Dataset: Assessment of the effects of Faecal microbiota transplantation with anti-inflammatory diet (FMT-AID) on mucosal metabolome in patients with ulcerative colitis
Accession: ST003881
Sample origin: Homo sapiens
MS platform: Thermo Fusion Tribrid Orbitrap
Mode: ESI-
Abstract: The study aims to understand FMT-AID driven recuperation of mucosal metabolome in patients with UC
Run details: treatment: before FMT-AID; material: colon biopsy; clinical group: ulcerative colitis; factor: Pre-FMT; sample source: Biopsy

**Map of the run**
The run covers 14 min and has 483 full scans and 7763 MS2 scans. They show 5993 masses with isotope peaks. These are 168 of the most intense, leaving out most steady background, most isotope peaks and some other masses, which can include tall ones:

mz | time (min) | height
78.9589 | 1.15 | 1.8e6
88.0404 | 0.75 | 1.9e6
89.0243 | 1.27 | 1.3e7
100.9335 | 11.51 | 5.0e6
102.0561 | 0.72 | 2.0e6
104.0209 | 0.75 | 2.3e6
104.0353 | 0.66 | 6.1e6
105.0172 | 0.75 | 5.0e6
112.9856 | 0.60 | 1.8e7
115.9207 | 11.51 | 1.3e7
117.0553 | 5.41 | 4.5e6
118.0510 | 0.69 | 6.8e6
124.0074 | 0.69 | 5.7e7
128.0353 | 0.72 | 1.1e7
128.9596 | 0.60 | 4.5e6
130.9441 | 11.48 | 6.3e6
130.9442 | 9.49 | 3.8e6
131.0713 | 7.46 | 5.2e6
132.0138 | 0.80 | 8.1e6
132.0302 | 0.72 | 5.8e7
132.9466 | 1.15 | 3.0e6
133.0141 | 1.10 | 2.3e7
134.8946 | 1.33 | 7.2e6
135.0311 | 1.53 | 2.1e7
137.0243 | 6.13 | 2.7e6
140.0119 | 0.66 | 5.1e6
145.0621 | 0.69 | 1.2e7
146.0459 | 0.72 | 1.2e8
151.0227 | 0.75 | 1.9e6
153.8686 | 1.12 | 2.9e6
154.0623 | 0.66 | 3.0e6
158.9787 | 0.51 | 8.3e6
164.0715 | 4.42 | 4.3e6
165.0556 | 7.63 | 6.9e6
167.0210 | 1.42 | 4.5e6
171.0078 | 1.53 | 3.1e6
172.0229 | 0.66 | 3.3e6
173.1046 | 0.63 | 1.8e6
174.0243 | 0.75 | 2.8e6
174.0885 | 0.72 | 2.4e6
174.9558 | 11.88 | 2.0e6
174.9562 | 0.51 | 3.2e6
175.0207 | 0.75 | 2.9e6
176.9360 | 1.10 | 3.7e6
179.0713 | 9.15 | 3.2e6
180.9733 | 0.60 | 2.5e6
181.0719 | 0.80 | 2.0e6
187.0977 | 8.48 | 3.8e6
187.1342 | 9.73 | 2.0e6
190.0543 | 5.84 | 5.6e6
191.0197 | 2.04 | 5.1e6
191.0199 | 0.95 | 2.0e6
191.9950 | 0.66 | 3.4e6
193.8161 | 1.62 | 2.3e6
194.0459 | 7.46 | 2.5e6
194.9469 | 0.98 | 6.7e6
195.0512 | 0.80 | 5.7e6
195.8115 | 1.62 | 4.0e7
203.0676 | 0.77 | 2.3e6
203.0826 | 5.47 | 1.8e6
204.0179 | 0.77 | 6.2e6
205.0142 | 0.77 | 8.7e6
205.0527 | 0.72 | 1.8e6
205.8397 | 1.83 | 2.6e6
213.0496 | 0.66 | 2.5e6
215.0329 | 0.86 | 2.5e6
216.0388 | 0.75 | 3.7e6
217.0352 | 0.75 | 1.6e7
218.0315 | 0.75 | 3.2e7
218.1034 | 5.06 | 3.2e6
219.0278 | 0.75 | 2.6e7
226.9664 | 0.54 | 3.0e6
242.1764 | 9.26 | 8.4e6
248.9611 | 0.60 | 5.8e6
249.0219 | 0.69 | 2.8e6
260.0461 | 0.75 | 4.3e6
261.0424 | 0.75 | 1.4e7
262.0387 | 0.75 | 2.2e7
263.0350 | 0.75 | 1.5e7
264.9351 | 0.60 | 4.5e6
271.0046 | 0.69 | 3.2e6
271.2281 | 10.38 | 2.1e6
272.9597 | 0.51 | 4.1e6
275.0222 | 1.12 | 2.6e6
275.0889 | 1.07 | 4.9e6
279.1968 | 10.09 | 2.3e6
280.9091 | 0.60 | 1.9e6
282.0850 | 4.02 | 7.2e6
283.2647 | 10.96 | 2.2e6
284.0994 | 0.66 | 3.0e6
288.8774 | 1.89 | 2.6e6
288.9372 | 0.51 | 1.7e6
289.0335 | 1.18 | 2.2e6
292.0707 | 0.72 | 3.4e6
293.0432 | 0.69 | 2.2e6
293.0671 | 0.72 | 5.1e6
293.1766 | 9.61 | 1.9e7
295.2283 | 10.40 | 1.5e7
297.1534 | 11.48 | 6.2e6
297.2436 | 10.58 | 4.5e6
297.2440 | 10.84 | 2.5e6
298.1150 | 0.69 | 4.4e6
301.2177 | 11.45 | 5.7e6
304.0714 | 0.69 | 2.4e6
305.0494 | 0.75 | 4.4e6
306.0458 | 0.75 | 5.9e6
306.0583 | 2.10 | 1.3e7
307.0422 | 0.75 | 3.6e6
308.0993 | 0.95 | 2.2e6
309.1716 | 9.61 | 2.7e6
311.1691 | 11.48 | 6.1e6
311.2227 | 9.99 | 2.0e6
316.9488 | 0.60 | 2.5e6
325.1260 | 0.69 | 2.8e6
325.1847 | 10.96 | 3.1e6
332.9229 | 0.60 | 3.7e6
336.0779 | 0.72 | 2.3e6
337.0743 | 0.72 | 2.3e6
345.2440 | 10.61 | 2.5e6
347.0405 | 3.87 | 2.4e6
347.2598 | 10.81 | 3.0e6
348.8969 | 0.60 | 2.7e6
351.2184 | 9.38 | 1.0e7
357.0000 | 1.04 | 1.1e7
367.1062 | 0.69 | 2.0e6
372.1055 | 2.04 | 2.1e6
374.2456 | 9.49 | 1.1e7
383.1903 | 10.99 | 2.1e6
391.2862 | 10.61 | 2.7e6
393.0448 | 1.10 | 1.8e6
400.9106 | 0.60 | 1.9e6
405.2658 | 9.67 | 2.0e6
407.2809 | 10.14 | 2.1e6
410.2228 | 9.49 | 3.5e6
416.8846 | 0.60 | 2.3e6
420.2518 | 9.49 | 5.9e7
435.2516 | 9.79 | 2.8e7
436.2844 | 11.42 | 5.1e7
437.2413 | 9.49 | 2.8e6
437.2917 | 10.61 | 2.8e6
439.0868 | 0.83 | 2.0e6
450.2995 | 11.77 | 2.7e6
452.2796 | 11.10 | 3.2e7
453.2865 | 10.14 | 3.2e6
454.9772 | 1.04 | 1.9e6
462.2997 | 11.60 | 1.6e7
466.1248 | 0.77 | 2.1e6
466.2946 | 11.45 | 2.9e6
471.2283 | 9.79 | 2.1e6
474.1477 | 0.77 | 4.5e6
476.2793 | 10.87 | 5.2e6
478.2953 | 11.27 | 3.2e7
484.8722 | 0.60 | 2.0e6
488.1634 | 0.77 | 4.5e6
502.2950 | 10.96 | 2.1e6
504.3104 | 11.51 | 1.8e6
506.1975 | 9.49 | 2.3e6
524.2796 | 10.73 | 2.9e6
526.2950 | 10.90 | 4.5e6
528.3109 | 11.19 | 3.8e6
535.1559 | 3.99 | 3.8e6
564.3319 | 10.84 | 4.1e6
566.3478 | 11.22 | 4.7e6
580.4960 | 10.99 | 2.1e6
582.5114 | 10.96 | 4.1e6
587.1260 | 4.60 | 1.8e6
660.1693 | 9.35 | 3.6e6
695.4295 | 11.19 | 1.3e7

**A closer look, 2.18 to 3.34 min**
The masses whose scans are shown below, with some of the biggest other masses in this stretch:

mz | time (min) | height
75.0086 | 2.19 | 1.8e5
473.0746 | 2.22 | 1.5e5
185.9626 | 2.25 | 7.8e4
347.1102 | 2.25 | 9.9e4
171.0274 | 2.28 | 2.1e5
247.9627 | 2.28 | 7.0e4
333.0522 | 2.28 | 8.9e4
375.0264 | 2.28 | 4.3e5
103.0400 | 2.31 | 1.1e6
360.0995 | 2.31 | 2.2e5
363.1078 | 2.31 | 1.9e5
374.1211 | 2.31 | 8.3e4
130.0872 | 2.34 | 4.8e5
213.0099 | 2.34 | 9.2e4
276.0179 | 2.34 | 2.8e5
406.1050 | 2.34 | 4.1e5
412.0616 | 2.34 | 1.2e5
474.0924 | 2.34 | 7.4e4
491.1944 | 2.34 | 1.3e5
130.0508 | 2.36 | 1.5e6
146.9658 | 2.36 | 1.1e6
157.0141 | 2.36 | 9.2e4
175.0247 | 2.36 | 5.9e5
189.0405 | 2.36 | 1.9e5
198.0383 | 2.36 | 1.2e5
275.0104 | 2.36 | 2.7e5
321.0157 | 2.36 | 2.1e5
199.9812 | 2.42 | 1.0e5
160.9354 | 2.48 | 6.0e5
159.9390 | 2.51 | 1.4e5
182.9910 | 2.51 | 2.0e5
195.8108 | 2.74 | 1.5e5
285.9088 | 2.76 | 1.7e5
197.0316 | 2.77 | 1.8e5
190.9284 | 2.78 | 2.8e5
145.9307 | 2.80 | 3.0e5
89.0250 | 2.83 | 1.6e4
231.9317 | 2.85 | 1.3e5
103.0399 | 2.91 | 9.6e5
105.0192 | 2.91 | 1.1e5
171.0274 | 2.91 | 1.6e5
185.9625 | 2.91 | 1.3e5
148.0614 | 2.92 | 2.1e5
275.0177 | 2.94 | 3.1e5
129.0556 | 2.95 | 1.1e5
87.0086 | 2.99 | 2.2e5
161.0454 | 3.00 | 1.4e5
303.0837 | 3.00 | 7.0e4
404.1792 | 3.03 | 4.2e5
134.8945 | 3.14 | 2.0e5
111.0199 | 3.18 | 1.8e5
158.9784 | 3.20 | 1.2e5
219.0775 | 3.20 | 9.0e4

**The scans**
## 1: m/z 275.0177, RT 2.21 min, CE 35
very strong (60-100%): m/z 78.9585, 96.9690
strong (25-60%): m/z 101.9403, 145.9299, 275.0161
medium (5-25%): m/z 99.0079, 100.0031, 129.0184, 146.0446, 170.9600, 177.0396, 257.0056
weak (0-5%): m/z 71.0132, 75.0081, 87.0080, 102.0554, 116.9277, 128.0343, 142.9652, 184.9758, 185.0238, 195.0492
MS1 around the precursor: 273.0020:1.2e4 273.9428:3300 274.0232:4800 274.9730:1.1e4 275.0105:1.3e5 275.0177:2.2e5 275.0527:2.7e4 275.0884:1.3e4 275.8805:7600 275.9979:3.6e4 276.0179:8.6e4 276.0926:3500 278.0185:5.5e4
Ion formula C6H12O10P-; adduct and structure open.
Assigned peaks:
78.9585 O3P- loss of C6H12O7
96.9690 H2O4P- loss of C6H10O6
99.0079 C4H3O3-
129.0184 C5H5O4-
177.0396 C6H9O6- loss of H3PO4
257.0056 C6H10O9P- loss of H2O
275.0161 C6H12O10P- precursor

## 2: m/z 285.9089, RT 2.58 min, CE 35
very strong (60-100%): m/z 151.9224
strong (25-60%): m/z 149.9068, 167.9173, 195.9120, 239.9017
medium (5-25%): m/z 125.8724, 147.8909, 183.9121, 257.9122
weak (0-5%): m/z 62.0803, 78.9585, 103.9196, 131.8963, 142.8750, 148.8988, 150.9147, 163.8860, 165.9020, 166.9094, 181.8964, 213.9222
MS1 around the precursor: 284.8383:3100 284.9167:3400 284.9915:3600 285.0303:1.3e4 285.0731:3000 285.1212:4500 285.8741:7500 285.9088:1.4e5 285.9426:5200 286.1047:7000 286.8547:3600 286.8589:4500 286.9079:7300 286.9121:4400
Likely inorganic or metal-containing ion.

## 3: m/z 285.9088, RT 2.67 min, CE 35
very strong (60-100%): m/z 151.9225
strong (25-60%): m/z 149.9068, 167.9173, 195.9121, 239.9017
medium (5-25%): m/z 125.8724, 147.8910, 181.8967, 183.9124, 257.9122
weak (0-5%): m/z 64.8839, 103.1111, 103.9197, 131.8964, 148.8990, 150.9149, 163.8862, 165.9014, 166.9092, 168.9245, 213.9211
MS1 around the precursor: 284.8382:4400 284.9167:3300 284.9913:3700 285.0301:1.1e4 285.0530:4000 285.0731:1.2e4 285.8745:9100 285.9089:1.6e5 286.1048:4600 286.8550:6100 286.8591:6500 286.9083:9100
Likely inorganic or metal-containing ion.

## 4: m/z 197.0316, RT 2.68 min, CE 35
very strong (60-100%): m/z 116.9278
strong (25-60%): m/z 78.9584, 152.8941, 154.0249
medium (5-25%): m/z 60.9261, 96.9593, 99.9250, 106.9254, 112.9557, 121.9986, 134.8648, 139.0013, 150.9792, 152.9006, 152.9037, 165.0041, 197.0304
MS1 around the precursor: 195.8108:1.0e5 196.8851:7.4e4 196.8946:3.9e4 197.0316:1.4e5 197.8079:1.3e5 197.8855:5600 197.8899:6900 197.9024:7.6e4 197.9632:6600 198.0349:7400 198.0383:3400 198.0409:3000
Tentative composition C6H5N4O4-. Another ion of the same compound would help confirm this. Some main peaks are unassigned, so the spectrum may be mixed.

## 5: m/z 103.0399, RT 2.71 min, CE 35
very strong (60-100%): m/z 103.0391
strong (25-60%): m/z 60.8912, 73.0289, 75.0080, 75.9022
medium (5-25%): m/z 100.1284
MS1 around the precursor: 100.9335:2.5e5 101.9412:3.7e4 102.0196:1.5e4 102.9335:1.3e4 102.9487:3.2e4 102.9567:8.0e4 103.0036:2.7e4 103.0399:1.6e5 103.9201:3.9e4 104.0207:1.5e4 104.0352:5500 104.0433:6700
Ion formula C4H7O3-; adduct and structure open. The spectrum may be mixed.

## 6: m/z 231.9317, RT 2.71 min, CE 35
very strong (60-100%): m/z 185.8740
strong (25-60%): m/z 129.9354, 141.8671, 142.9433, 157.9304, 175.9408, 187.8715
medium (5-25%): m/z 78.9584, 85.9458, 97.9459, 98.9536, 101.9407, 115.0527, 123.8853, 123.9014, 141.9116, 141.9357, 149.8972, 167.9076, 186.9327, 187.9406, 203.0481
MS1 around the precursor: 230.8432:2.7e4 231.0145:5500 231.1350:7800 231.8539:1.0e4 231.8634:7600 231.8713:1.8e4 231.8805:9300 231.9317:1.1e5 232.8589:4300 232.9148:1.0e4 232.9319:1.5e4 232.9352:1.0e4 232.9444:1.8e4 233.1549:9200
Likely inorganic or metal-containing ion.

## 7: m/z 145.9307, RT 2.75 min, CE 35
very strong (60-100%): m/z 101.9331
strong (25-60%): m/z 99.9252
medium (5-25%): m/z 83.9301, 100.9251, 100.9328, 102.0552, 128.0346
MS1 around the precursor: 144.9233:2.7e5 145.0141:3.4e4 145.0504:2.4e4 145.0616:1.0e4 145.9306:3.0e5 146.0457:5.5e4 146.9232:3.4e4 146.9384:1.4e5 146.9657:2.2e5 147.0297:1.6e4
Likely inorganic or metal-containing ion.

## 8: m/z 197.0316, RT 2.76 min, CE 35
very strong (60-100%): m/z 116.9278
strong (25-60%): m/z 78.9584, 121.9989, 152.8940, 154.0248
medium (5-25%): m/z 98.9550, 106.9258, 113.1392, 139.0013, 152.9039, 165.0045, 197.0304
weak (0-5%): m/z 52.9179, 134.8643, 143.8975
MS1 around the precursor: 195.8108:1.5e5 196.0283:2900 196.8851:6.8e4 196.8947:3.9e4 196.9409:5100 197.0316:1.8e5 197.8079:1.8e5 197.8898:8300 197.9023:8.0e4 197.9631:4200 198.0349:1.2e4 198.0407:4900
Tentative composition C6H5N4O4-. Another ion of the same compound would help confirm this. Some main peaks are unassigned, so the spectrum may be mixed.

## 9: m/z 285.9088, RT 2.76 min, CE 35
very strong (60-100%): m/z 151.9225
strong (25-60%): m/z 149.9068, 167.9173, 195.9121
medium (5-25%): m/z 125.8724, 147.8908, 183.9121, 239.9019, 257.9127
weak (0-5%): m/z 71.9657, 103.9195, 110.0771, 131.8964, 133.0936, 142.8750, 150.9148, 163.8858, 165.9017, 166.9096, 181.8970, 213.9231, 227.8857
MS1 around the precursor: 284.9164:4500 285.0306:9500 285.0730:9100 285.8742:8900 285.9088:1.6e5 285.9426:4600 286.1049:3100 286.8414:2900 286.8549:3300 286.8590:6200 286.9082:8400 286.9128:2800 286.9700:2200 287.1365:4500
Likely inorganic or metal-containing ion.

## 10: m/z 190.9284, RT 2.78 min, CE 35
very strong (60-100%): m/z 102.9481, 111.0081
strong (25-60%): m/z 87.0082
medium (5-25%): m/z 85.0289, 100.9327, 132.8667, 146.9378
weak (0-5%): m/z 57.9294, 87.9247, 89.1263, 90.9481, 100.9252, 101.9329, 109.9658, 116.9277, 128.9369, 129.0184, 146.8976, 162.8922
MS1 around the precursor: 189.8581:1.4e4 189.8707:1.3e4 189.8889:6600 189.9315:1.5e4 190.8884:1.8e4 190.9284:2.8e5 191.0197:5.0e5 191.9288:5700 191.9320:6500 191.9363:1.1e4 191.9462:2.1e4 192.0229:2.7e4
Likely inorganic or metal-containing ion. The spectrum may be mixed.

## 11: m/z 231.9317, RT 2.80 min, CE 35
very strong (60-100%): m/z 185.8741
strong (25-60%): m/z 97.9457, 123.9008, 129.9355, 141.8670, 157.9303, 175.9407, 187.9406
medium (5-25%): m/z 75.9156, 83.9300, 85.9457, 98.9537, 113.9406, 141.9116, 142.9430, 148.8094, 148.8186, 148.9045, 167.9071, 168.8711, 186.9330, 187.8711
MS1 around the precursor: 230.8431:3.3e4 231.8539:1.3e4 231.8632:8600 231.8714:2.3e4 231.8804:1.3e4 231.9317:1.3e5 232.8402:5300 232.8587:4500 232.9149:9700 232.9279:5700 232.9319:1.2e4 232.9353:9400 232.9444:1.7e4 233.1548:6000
Likely inorganic or metal-containing ion.

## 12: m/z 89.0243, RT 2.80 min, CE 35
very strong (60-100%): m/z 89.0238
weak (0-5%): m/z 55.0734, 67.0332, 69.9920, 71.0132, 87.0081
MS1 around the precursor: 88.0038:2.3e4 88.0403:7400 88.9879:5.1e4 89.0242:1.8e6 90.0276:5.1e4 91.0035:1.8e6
Tentative composition C3H5O3-.

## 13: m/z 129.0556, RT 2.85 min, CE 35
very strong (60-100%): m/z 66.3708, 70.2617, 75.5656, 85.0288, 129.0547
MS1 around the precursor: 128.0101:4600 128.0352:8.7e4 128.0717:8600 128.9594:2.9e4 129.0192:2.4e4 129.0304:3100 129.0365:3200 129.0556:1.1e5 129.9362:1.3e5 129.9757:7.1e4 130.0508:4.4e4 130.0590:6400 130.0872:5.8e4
Ion formula C6H9O3-; adduct and structure open. This scan alone may not settle the call.

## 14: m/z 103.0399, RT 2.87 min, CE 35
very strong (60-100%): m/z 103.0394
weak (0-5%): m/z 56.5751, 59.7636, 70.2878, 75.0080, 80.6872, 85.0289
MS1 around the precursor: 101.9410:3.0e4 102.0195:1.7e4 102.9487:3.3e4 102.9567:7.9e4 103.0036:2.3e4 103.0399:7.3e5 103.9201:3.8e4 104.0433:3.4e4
Ion formula C4H7O3-; adduct and structure open.

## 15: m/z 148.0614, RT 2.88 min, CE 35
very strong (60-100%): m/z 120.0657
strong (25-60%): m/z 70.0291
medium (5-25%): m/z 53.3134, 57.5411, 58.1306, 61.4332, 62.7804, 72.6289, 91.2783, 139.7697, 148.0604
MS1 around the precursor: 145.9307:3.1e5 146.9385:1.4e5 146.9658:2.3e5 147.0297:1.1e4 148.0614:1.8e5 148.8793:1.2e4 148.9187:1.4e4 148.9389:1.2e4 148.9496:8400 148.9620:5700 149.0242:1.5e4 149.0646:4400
Tentative composition C5H10NO4-.
Assigned peaks:
70.0291 C3H4NO- loss of C2H6O3
120.0657 C4H10NO3- loss of CO
148.0604 C5H10NO4- precursor
Structure candidates for C5H11NO4 [M-H]-, most likely first:
0.14 N-[1,3-dihydroxy-2-(hydroxymethyl)propan-2-yl]formamide, O=CNC(CO)(CO)CO
0.04 N-(2,3,4-trihydroxybutyl)formamide, O=CNCC(O)C(O)CO
0.82 something else

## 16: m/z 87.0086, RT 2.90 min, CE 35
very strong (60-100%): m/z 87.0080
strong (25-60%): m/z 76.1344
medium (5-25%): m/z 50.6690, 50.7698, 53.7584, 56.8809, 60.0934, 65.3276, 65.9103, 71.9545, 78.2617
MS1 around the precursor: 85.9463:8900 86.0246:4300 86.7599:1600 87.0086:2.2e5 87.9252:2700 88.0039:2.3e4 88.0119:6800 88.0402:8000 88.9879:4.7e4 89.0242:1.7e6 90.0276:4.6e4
Tentative composition C3H3O3-. Another ion of the same compound would help confirm this. Some main peaks are unassigned, so the spectrum may be mixed.

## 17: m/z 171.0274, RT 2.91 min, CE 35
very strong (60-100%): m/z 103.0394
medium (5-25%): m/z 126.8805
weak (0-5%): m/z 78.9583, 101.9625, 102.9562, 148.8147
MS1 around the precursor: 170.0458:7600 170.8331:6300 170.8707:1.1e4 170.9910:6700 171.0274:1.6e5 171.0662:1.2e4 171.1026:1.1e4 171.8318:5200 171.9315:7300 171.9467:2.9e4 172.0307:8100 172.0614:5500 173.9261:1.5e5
Tentative composition C5H8NaO5-. Another ion of the same compound would help confirm this.
Assigned peaks:
103.0394 C4H7O3- loss of CHNaO2

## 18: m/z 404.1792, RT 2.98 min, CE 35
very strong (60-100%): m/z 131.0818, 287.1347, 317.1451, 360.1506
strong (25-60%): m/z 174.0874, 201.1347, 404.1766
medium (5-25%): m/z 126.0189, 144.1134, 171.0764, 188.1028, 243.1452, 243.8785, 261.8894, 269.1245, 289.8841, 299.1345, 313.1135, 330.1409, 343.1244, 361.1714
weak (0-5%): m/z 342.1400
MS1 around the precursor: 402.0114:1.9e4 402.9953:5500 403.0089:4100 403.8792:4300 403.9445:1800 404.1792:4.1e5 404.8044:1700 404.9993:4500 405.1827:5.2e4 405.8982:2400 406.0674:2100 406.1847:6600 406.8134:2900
Ion formula C15H26N5O8-; adduct and structure open. Likely class: Polypeptides.
Assigned peaks:
126.0189 C5H4NO3-
131.0818 C5H11N2O2-
144.1134 C6H14N3O-
171.0764 C7H11N2O3-
174.0874 C6H12N3O3-
188.1028 C7H14N3O3-
201.1347 C8H17N4O2-
243.1452 C10H19N4O3- loss of C5H7NO5
269.1245 C11H17N4O4- loss of C4H9NO4
287.1347 C11H19N4O5- loss of C4H7NO3
299.1345 C12H19N4O5- loss of C3H7NO3
313.1135 C12H17N4O6- loss of C3H9NO2
317.1451 C12H21N4O6- loss of C3H5NO2
330.1409 C12H20N5O6- loss of C3H6O2
342.1400 C13H20N5O6- loss of C2H6O2
343.1244 C13H19N4O7- loss of C2H7NO
360.1506 C13H22N5O7- loss of C2H4O
361.1714 C14H25N4O7- loss of HNCO
404.1766 C15H26N5O8- precursor

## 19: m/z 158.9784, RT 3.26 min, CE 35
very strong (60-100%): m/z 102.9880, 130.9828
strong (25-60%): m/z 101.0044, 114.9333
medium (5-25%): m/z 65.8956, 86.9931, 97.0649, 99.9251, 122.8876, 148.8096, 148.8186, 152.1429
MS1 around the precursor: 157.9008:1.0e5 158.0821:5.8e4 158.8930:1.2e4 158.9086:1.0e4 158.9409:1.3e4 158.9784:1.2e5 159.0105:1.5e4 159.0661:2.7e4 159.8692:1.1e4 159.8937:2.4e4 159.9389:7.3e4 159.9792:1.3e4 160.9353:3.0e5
Probably not a sample metabolite as such: magnesium adduct ion, MgC3H3O6-. This scan alone may not settle the call.

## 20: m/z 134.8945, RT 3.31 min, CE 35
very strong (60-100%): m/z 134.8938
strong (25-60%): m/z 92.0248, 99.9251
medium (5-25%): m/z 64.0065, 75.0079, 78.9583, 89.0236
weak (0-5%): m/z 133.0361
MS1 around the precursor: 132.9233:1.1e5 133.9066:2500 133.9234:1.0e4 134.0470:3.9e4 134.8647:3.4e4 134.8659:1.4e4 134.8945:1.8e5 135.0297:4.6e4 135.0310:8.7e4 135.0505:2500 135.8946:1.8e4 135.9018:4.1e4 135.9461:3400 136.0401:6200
Unknown. The spectrum may be mixed.

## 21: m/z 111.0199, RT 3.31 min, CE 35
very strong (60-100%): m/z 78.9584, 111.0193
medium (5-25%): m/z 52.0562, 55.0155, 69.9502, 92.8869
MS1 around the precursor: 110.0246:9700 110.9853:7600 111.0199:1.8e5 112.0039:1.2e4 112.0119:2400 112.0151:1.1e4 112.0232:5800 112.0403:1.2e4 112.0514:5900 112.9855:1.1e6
Likely inorganic or metal-containing ion.

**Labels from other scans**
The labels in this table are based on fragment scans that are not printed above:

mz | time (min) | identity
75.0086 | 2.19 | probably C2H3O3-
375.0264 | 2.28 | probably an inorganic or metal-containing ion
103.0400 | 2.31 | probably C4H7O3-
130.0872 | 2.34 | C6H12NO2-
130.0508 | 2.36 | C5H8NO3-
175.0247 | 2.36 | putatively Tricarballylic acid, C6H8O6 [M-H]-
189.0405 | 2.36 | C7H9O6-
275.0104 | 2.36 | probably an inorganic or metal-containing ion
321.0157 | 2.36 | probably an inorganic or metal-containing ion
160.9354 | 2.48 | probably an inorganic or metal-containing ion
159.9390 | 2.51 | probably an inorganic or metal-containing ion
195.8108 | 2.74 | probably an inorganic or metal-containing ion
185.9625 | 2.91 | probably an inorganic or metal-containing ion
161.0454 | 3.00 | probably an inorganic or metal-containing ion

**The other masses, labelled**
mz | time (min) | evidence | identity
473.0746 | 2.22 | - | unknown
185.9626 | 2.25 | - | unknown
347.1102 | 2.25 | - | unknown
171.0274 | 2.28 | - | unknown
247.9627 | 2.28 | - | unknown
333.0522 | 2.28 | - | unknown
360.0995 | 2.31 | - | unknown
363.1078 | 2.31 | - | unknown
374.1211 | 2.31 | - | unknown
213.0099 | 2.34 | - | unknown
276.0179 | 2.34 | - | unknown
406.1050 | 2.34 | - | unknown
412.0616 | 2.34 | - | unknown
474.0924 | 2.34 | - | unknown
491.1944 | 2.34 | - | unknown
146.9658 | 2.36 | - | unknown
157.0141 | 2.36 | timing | probably [M-H-H2O]- of the molecule that gives 175.0247 (putatively Tricarballylic acid)
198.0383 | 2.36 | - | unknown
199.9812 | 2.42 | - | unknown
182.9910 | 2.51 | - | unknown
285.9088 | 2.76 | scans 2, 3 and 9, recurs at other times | probably an inorganic or metal-containing ion (perhaps background, or a peak's tail)
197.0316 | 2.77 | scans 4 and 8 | tentatively C6H5N4O4- (the spectrum may be mixed)
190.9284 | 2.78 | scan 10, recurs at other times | probably an inorganic or metal-containing ion (perhaps background, or a peak's tail)
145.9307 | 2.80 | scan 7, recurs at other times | probably an inorganic or metal-containing ion (perhaps background, or a peak's tail)
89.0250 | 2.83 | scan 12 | tentatively C3H5O3-
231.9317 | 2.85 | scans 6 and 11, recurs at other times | probably an inorganic or metal-containing ion (perhaps background, or a peak's tail)
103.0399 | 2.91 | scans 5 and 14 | probably C4H7O3- (the spectrum may be mixed)
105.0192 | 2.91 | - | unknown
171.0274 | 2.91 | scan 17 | tentatively C5H8NaO5-
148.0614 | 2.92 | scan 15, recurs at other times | tentatively C5H10NO4- (perhaps background, or a peak's tail)
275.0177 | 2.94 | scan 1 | C6H12O10P-
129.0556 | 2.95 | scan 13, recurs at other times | probably C6H9O3- (perhaps background, or a peak's tail)
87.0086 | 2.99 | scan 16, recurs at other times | tentatively C3H3O3- (the spectrum may be mixed) (perhaps background, or a peak's tail)
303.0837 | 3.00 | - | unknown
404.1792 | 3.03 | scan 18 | C15H26N5O8-
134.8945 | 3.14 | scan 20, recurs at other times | unknown (perhaps background, or a peak's tail)
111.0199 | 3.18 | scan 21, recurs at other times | probably an inorganic or metal-containing ion (perhaps background, or a peak's tail)
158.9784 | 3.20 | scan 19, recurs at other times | probably a magnesium adduct ion (perhaps background, or a peak's tail)
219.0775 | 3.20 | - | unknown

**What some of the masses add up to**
- At 2.36 min, 2 masses probably come from one molecule, putatively Tricarballylic acid (C6H8O6): 175.0247 [M-H]- and 157.0141 [M-H-H2O]-.